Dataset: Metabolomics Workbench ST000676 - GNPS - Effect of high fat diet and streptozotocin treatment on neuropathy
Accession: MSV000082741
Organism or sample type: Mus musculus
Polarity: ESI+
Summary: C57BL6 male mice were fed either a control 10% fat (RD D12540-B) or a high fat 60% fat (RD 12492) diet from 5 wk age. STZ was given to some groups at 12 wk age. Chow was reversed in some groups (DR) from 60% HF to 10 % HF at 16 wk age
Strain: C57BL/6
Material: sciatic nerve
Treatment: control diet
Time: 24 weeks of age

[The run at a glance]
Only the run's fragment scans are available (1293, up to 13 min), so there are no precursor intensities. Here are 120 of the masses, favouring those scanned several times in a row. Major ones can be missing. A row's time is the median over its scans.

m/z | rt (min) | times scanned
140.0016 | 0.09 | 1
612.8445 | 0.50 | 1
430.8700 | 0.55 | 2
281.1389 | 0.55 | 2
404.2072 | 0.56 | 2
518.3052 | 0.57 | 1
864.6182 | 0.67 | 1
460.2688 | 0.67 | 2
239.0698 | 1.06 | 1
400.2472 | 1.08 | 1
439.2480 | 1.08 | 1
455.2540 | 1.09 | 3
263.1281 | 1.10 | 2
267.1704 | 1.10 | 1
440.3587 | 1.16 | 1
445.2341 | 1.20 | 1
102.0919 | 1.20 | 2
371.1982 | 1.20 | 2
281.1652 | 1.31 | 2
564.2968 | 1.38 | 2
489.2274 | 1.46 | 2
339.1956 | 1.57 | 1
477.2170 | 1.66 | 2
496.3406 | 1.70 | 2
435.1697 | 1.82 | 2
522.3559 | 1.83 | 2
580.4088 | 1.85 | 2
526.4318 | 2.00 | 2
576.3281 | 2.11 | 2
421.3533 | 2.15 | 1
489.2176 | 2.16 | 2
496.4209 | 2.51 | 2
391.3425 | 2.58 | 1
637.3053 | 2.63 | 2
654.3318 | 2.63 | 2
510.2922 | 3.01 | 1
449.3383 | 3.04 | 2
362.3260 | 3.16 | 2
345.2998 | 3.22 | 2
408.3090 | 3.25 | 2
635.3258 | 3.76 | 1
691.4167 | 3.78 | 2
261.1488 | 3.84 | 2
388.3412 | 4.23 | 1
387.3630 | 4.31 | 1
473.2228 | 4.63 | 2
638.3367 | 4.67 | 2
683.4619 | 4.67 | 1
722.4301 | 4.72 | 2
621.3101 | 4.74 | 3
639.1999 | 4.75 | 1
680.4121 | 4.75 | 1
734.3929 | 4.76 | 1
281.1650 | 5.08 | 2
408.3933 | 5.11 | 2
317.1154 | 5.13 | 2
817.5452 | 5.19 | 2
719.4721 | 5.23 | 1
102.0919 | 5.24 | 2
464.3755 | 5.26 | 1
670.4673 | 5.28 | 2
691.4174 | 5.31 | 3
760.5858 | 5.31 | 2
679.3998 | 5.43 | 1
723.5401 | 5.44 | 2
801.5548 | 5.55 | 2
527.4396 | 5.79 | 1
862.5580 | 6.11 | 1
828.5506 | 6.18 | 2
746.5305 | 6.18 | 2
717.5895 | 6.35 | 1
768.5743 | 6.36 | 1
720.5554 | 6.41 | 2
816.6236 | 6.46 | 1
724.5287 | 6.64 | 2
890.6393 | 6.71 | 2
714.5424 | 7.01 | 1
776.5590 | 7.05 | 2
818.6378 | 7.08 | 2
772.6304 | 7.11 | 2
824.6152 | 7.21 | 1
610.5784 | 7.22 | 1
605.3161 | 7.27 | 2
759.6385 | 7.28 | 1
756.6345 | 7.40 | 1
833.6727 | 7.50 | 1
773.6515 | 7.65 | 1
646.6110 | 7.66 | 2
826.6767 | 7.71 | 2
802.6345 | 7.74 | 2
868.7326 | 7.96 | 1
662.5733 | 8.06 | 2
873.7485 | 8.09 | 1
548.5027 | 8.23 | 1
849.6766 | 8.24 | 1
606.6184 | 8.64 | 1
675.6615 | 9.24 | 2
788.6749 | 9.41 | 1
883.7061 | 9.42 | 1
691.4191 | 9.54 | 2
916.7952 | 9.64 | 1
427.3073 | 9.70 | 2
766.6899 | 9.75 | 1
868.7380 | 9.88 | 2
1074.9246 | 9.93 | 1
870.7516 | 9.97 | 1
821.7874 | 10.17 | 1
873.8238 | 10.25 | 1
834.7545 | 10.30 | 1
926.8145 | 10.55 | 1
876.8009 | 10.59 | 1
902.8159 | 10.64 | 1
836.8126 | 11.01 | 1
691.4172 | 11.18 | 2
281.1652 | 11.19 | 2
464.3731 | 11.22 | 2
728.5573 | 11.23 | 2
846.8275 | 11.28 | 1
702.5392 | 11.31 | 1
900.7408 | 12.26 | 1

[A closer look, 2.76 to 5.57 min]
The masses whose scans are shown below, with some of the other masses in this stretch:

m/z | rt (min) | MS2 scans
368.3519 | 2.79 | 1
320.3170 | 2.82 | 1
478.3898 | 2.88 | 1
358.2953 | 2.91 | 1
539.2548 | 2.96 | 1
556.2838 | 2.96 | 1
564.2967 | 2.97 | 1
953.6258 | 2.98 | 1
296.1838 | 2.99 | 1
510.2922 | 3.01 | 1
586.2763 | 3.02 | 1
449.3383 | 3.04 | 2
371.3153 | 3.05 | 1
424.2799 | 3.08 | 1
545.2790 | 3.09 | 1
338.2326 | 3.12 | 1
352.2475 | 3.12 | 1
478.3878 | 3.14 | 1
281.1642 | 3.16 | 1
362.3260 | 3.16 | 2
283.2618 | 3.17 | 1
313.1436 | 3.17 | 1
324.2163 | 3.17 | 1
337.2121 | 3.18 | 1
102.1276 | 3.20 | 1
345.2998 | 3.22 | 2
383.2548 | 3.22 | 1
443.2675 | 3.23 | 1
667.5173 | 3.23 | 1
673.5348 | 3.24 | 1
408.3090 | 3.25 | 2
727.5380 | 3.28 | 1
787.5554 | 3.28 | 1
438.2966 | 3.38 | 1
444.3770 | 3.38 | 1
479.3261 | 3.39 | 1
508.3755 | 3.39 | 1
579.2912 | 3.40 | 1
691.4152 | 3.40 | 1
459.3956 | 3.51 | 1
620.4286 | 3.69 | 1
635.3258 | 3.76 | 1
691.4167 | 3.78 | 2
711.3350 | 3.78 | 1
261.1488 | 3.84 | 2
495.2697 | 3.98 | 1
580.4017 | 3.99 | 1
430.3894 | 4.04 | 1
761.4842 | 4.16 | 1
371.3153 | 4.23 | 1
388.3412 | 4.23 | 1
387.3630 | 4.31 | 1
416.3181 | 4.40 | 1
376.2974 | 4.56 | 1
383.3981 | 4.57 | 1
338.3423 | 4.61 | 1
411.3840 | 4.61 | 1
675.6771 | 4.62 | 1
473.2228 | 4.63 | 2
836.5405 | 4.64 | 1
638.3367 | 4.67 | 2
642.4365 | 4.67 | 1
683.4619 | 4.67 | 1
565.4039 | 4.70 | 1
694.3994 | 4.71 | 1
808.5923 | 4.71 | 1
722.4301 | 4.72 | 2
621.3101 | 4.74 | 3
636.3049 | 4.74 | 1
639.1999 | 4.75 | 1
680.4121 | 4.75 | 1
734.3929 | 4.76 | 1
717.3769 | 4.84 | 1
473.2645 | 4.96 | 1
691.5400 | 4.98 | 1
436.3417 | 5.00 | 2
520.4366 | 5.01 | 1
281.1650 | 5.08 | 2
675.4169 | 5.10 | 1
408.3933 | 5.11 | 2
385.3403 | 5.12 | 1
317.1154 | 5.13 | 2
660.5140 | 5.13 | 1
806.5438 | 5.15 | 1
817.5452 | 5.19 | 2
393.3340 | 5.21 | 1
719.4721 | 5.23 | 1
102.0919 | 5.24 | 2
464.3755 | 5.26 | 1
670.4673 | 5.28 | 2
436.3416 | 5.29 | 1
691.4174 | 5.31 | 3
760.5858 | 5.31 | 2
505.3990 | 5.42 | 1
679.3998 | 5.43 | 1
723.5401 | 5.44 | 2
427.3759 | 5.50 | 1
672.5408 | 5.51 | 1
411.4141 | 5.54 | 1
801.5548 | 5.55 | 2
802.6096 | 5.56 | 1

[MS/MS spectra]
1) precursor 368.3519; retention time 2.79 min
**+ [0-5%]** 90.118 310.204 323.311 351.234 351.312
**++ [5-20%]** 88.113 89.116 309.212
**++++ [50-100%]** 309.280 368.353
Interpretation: Precursor loses C3H9N to 309.280. Ranked ion formulas (unconfirmed): C23H46NO2+, score 0.65. If right, neutral C23H45NO2, [M+H]+. If C23H46NO2+: peaks explained: 309.280 C20H37O2+, 88.113 C5H14N+.

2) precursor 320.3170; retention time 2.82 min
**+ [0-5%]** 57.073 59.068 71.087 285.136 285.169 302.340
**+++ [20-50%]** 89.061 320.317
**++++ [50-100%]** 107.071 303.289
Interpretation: Tentatively 2-(2-tetradecoxyethoxy)ethanol, CCCCCCCCCCCCCCOCCOCCO or a related isomer (C18H38O3, [M+NH4]+). Estimated probability 0.62.
Fragment ions:
  m/z 107.071 C4H11O3+
  m/z 303.289 C18H39O3+ (loss of NH3)
  m/z 320.317 precursor

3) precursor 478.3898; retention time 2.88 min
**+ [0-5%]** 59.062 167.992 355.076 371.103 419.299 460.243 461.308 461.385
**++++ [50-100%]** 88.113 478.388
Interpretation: Composition C29H52NO4+; not identified further. A better scan would help confirm this. Estimated probability 0.92.
Fragment ions:
  m/z 88.113 C5H14N+
  m/z 478.388 precursor

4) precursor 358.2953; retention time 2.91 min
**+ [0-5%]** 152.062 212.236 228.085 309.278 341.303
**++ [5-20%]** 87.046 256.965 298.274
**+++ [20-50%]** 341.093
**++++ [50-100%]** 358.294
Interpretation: Tentative composition C20H40NO4+.

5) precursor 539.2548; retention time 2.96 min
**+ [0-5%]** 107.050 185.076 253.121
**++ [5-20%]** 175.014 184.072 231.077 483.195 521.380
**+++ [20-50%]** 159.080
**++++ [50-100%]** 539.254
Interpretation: Precursor loses C4H8 to 483.195. Low-mass fragments fit 107.050 C7H7O+.

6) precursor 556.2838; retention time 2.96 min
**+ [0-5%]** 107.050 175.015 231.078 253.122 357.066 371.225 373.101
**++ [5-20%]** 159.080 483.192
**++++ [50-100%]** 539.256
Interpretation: Precursor loses NH3 to 539.256. Ranked ion formulas (unconfirmed): C30H42N3O5S+, score 0.48.

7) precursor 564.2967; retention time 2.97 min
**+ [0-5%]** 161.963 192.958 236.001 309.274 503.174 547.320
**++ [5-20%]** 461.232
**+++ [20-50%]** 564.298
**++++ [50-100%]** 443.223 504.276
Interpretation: Precursor loses C2H4O2 to 504.276. Ranked ion formulas (unconfirmed): C28H47NNaO7S+, score 0.26.

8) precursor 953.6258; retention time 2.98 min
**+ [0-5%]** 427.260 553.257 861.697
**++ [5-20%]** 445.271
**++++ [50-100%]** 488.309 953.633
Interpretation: Tentative composition C46H96N2NaO12P2+. This ion alone may not settle the call. Estimated probability 0.58.

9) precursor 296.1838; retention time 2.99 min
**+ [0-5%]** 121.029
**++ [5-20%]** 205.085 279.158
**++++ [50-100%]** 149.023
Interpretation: Tentatively Dibutyl phthalate, CCCCOC(=O)c1ccccc1C(=O)OCCCC or a related isomer (C16H22O4, [M+NH4]+). Estimated probability 0.53.
Fragment ions:
  m/z 149.023 C8H5O3+
  m/z 279.158 C16H23O4+ (loss of NH3)

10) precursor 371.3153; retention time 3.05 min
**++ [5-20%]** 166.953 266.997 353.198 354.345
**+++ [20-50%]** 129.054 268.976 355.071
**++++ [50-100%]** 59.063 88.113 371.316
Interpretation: Tentative composition C22H43O4+.

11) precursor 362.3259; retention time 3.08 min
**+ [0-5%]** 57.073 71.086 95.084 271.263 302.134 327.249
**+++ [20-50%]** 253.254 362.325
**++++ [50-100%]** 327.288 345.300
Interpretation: Probably MG 17:0, C20H40O4, as [M+NH4]+. Estimated probability 0.82.
Fragment ions:
  m/z 253.254 C17H33O+
  m/z 271.263 C17H35O2+ (loss of C3H9NO2)
  m/z 327.288 C20H39O3+ (loss of H2O + NH3)
  m/z 345.300 C20H41O4+ (loss of NH3)
  m/z 362.325 precursor

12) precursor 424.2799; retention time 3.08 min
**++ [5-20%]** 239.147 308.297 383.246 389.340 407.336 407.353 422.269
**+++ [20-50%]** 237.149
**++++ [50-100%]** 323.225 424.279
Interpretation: Ranked ion formulas (unconfirmed): C20H43NO6P+, score 0.12.

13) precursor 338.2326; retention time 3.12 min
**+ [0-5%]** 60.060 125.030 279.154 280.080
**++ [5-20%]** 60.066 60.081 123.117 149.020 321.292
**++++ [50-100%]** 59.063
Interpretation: Low-mass fragments fit 123.117 C9H15+, 60.081 C3H10N+.

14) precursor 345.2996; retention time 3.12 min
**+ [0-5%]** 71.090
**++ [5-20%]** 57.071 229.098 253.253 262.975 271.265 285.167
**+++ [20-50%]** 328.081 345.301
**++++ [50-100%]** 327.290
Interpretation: Appears at about the same time as scan 11, and together they fit one molecule, C20H40O4, as [M+NH4]+ there and [M+H]+ here. So this ion is probably C20H41O4+.
Fragment ions:
  m/z 253.253 C17H33O+ (loss of C3H8O3)
  m/z 271.265 C17H35O2+ (loss of C3H6O2)
  m/z 327.290 C20H39O3+ (loss of H2O)
  m/z 345.301 precursor

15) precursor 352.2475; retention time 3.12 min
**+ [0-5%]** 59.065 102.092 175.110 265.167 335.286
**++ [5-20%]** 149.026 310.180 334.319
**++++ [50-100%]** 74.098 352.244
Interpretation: Composition C20H34NO4+; not identified further. A better scan would help confirm this.

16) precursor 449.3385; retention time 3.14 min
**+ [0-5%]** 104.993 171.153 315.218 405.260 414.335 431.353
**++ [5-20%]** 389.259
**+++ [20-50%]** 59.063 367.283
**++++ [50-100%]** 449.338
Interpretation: Tentative composition C26H45N2O4+. This ion alone may not settle the call. Estimated probability 0.84.
Fragment ions:
  m/z 367.283 C22H39O4+ (loss of C4H6N2)
  m/z 449.338 precursor

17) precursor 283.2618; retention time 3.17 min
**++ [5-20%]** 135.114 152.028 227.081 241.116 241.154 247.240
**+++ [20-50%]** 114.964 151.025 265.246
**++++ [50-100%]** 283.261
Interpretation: Tentative composition C18H35O2+.

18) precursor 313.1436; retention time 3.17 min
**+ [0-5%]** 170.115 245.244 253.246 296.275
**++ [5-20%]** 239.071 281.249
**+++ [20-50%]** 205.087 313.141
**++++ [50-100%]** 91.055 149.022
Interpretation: [M+H]+ of C19H20O4; probably Benzyl butyl phthalate, CCCCOC(=O)c1ccccc1C(=O)OCc1ccccc1 or a near isomer. Estimated probability 0.71.
Fragment ions:
  m/z 91.055 C7H7+
  m/z 149.022 C8H5O3+
  m/z 205.087 C12H13O3+
  m/z 239.071 C15H11O3+ (loss of C4H10O)
  m/z 313.141 precursor

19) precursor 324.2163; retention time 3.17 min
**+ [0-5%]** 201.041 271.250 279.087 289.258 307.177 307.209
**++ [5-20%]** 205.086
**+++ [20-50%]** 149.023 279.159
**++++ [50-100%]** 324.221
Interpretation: Precursor loses C2H7N to 279.159. Ranked ion formulas (unconfirmed): C18H30NO4+, score 0.51. If C18H30NO4+: fragment formulas: 279.159 C16H23O4+, 149.023 C8H5O3+.

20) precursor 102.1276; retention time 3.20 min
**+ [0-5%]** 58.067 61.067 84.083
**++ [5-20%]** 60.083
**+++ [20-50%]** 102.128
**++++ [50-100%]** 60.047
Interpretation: Tentative composition C6H16N+.

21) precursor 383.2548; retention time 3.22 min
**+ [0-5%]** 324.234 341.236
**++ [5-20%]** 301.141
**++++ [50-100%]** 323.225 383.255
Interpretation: Elutes with scan 11, and together they fit one molecule, C20H40O4, as [M+NH4]+ there and [M+K]+ here. So this ion is probably C20H40KO4+.

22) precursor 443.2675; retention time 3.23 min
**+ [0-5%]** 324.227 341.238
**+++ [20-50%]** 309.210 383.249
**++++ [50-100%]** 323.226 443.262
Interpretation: Precursor loses C2H4O2 to 383.249. Ranked ion formulas (unconfirmed): C21H39N4O4S+, score 0.12.

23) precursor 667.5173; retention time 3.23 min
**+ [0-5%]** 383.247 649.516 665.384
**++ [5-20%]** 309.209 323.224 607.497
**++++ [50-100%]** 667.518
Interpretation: Precursor loses C2H4O2 to 607.497. Ranked ion formulas (unconfirmed): C36H75O8S+, score 0.15.

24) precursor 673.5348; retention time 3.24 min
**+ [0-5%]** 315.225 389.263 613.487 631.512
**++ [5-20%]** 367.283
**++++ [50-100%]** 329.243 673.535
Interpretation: Ranked ion formulas (unconfirmed): C37H73N2O8+, score 0.17.

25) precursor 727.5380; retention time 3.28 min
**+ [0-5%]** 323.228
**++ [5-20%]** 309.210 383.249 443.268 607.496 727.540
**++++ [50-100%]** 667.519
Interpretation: Precursor loses C2H4O2 to 667.519. Ranked ion formulas (unconfirmed): C40H76N2O7P+, score 0.10.

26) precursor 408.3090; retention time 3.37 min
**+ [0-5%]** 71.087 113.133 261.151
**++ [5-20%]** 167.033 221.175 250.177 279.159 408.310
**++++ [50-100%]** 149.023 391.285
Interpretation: Likely formula C24H38O4 ([M+NH4]+, ion C24H42NO4+). Estimated probability 0.87. Class: Benzene and substituted derivatives.
Fragment ions:
  m/z 149.023 C8H5O3+
  m/z 167.033 C8H7O4+
  m/z 221.175 C11H25O4+
  m/z 279.159 C16H23O4+
  m/z 391.285 C24H39O4+ (loss of NH3)
  m/z 408.310 precursor

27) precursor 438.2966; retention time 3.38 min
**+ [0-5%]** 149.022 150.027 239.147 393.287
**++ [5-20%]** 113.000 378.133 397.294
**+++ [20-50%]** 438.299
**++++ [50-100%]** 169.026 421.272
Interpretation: Precursor loses NH3 to 421.272. Ranked ion formulas (unconfirmed): C21H45NO6P+, score 0.40.

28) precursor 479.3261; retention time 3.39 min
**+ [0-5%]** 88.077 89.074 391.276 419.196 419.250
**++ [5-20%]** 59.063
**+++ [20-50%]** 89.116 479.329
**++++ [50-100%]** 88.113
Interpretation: Low-mass fragments fit 88.113 C5H14N+. Ranked ion formulas (unconfirmed): C30H43N2O3+, score 0.09.

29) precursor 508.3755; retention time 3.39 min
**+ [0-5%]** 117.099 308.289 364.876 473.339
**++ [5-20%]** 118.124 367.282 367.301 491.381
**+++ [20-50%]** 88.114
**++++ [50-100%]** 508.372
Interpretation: Precursor loses H2O + NH3 to 473.339. Low-mass fragments fit 118.124 C6H16NO+.

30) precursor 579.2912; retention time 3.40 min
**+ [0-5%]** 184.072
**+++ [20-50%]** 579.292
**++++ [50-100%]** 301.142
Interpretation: Composition C32H44NaO8+; not identified further. A better scan would help confirm this. Estimated probability 0.94.

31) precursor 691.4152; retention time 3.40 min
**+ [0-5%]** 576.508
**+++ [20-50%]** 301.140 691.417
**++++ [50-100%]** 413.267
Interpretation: Tentative composition C40H60NaO8+. Estimated probability 0.54.
Fragment ions:
  m/z 301.140 C16H22NaO4+
  m/z 691.417 precursor

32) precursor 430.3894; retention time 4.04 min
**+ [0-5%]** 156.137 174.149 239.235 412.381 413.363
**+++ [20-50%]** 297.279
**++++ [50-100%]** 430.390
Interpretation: Likely formula C25H51NO4 ([M+H]+, ion C25H52NO4+). Estimated probability 0.96.
Structure candidates for C25H51NO4 [M+H]+, most likely first:
  CCCCCCCCCCCCCCCC(=O)OC(C)CN(CC(C)O)CC(C)O (in silico) 17%
  other 83%
Fragment ions:
  m/z 156.137 C9H18NO+
  m/z 174.149 C9H20NO2+
  m/z 297.279 C19H37O2+
  m/z 412.381 C25H50NO3+ (loss of H2O)
  m/z 413.363 C25H49O4+ (loss of NH3)
  m/z 430.390 precursor

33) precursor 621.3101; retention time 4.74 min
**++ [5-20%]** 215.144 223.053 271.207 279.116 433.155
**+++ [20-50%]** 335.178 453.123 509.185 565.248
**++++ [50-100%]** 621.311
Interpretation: Likely formula C33H50O7P2 ([M+H]+, ion C33H51O7P2+). Estimated probability 0.96.
Fragment ions:
  m/z 215.144 C15H19O+
  m/z 271.207 C19H27O+
  m/z 433.155 C19H31O7P2+
  m/z 453.123 C21H27O7P2+
  m/z 509.185 C25H35O7P2+
  m/z 565.248 C29H43O7P2+ (loss of C4H8)
  m/z 621.311 precursor

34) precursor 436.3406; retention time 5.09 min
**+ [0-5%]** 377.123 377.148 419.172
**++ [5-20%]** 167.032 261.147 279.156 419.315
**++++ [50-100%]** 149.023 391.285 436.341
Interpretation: Likely formula C26H42O4 ([M+NH4]+, ion C26H46NO4+). Estimated probability 0.94.
Fragment ions:
  m/z 149.023 C8H5O3+
  m/z 391.285 C24H39O4+ (loss of C2H7N)
  m/z 419.315 C26H43O4+ (loss of NH3)
  m/z 436.341 precursor

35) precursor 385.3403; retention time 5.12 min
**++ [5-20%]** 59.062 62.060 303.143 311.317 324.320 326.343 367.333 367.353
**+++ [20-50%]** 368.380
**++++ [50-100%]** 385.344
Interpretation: Low-mass fragments fit 62.060 C2H8NO+, 59.062 C2H7N2+.

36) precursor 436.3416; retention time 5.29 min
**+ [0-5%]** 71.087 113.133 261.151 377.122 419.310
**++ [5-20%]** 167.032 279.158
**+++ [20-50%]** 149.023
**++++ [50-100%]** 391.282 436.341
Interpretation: Likely formula C26H42O4 ([M+NH4]+, ion C26H46NO4+). Estimated probability 0.94.
Fragment ions:
  m/z 149.023 C8H5O3+
  m/z 279.158 C16H23O4+
  m/z 391.282 C24H39O4+ (loss of C2H7N)
  m/z 436.341 precursor

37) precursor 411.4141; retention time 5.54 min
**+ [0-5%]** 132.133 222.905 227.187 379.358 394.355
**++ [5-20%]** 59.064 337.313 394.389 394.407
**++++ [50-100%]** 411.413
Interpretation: Precursor loses NH3 to 394.389.

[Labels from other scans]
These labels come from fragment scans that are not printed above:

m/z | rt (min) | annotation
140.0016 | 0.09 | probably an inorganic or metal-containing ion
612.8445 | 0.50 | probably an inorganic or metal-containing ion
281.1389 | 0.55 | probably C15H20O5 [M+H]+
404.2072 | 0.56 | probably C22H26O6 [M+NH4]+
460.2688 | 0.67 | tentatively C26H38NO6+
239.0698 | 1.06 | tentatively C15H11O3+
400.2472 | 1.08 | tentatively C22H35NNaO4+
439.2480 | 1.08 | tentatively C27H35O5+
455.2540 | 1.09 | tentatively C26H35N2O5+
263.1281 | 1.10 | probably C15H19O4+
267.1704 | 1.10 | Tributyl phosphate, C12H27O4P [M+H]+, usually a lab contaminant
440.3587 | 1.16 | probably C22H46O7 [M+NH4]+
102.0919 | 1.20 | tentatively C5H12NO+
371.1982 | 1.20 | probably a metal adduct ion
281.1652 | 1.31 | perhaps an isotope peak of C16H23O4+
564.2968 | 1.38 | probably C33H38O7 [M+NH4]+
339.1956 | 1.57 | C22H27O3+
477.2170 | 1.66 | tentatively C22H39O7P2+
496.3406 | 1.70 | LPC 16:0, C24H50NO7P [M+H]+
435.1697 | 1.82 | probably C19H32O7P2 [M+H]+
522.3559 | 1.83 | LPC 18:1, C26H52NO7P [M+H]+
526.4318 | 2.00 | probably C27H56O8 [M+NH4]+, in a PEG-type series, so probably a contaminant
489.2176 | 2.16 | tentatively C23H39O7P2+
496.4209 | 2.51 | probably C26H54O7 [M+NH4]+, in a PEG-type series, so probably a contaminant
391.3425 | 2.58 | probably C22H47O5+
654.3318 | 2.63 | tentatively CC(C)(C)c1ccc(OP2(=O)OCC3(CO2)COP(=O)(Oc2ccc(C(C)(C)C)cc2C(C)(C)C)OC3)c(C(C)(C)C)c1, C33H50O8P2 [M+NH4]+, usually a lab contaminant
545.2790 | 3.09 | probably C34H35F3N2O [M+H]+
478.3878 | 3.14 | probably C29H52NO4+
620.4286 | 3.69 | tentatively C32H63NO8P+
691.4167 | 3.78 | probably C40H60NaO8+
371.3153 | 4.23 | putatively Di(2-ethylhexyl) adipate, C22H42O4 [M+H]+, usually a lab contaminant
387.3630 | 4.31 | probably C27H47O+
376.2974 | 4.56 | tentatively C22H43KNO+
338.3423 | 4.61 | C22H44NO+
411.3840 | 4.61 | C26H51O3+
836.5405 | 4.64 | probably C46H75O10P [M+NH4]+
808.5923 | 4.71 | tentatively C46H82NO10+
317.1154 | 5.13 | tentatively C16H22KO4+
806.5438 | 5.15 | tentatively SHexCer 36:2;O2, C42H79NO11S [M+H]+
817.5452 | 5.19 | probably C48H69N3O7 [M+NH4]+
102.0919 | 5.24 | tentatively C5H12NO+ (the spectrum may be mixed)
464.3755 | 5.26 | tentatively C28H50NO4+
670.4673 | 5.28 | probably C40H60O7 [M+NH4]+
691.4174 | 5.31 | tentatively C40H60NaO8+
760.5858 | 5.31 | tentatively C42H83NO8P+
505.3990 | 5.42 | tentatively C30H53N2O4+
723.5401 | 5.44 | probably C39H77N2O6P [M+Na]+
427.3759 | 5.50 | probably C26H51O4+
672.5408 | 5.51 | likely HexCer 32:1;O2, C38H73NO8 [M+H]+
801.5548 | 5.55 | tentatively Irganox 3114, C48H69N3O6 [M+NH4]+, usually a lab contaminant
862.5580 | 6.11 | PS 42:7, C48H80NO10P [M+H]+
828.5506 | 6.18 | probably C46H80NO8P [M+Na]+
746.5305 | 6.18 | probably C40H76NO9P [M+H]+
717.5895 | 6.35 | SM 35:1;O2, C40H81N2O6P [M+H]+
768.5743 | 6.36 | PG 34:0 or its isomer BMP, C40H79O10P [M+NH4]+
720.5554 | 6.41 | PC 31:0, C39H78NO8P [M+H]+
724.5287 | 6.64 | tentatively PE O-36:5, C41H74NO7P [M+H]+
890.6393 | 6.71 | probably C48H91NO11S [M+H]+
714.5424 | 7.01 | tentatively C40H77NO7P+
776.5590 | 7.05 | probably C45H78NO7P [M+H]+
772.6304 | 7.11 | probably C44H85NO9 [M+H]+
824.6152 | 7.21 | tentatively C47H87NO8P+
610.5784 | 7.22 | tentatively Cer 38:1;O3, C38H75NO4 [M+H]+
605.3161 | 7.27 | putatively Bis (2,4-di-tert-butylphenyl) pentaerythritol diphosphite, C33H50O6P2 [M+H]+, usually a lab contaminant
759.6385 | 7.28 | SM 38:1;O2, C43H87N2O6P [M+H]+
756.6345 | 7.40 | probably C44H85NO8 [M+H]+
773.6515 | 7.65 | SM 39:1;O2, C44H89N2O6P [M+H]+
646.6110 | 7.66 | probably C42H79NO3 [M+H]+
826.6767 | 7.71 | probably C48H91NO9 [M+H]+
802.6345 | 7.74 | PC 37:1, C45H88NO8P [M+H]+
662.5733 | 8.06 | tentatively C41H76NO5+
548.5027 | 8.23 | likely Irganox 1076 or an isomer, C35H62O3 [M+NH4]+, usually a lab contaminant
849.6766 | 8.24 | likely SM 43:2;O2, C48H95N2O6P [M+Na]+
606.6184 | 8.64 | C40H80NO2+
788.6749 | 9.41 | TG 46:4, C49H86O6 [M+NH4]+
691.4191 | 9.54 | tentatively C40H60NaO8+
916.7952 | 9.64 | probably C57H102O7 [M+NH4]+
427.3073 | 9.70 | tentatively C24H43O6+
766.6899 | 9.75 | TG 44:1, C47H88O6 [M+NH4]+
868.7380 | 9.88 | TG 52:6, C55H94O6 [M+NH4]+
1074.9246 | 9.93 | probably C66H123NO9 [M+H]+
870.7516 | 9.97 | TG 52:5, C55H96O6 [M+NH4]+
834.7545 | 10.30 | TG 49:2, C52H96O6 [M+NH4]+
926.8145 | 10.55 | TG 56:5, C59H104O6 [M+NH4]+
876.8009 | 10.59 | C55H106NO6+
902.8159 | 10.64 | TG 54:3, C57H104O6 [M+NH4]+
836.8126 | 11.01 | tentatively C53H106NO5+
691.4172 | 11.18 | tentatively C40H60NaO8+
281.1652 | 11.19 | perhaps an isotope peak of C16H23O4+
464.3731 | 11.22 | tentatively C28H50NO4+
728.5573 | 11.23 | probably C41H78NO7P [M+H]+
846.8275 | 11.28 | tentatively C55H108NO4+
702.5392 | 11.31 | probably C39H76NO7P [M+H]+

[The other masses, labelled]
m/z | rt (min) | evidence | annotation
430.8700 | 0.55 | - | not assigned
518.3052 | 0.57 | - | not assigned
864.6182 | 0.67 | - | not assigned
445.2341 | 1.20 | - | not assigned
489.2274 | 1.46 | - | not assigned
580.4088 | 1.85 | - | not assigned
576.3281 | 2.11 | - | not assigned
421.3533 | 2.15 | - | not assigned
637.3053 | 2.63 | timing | probably [M+H]+ of the molecule that gives 654.3318 (C33H50O8P2), usually a lab contaminant
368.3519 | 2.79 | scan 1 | not assigned
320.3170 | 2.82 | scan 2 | tentatively 2-(2-tetradecoxyethoxy)ethanol or an isomer, C18H38O3 [M+NH4]+, usually a lab contaminant
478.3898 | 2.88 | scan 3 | probably C29H52NO4+
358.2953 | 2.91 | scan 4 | tentatively C20H40NO4+
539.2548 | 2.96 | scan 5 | not assigned
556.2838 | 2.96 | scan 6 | not assigned
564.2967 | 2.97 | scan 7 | not assigned
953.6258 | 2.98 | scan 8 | tentatively C46H96N2NaO12P2+
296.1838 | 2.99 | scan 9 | tentatively Dibutyl phthalate or an isomer, C16H22O4 [M+NH4]+, usually a lab contaminant
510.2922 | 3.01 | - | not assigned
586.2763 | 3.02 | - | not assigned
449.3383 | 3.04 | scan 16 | tentatively C26H45N2O4+
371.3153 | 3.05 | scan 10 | tentatively C22H43O4+
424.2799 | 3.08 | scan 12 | not assigned
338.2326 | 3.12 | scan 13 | not assigned
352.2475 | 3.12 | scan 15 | probably C20H34NO4+
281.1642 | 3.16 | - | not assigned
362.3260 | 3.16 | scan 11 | likely MG 17:0, C20H40O4 [M+NH4]+
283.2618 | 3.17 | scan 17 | tentatively C18H35O2+
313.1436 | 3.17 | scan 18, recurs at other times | likely Benzyl butyl phthalate or an isomer, C19H20O4 [M+H]+, usually a lab contaminant (perhaps background, or a peak's tail)
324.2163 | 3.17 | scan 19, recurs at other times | not assigned (perhaps background, or a peak's tail)
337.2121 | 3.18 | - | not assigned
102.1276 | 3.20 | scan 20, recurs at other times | tentatively C6H16N+ (perhaps background, or a peak's tail)
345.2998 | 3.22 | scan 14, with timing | probably [M+H]+ of the molecule that gives 362.3260 (likely MG 17:0)
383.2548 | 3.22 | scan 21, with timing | probably [M+K]+ of the molecule that gives 362.3260 (likely MG 17:0)
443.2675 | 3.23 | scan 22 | not assigned
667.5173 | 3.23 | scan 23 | not assigned
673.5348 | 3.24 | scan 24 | not assigned
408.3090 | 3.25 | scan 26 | probably C24H38O4 [M+NH4]+
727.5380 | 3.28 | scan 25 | not assigned
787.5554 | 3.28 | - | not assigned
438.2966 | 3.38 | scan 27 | not assigned
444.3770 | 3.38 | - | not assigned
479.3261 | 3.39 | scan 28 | not assigned
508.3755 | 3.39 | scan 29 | not assigned
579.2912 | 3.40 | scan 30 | probably C32H44NaO8+
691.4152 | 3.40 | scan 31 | tentatively C40H60NaO8+
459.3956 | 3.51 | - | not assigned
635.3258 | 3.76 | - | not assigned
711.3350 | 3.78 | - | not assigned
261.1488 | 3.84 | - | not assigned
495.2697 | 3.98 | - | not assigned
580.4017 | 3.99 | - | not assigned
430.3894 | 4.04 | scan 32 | probably C25H51NO4 [M+H]+
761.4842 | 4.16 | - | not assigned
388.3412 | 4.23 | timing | probably [M+NH4]+ of the molecule that gives 371.3153 (putatively Di(2-ethylhexyl) adipate), usually a lab contaminant
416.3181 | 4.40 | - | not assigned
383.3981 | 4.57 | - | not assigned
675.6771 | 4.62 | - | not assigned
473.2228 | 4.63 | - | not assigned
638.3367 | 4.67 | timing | probably [M+NH4]+ of the molecule that gives 621.3101 (C33H50O7P2)
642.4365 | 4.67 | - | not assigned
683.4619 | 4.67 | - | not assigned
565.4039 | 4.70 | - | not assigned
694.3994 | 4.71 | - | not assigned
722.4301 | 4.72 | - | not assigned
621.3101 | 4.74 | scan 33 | probably C33H50O7P2 [M+H]+
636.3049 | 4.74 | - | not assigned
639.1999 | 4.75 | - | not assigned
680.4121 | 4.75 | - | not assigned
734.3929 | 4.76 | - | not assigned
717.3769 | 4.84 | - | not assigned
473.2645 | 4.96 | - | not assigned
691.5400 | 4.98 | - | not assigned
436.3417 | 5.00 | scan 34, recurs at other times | probably C26H42O4 [M+NH4]+ (perhaps background, or a peak's tail)
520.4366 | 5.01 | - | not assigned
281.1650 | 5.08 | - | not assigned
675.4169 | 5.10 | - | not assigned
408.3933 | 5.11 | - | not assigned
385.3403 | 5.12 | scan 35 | not assigned
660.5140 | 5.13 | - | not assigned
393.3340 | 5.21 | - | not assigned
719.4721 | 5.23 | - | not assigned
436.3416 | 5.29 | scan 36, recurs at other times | probably C26H42O4 [M+NH4]+ (perhaps background, or a peak's tail)
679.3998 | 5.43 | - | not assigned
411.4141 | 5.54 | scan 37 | not assigned
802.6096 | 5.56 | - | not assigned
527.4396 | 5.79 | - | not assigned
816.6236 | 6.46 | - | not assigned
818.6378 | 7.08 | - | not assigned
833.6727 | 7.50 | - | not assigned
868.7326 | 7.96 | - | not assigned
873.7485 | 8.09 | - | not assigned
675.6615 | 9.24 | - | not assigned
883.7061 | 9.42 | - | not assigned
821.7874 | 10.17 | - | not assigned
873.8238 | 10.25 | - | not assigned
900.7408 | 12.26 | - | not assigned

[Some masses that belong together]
- At 2.63 min, 2 masses probably come from one molecule, tentatively CC(C)(C)c1ccc(OP2(=O)OCC3(CO2)COP(=O)(Oc2ccc(C(C)(C)C)cc2C(C)(C)C)OC3)c(C(C)(C)C)c1 (C33H50O8P2), usually a lab contaminant: 654.3318 [M+NH4]+ and 637.3053 [M+H]+.
- At 3.16 min, 3 masses probably come from one molecule, likely MG 17:0 (C20H40O4): 362.3260 [M+NH4]+, 345.2998 [M+H]+ and 383.2548 [M+K]+.
- At 4.23 min, 2 masses probably come from one molecule, putatively Di(2-ethylhexyl) adipate (C22H42O4), usually a lab contaminant: 371.3153 [M+H]+ and 388.3412 [M+NH4]+.
- At 4.74 min, 2 masses probably come from one molecule, C33H50O7P2: 621.3101 [M+H]+ and 638.3367 [M+NH4]+.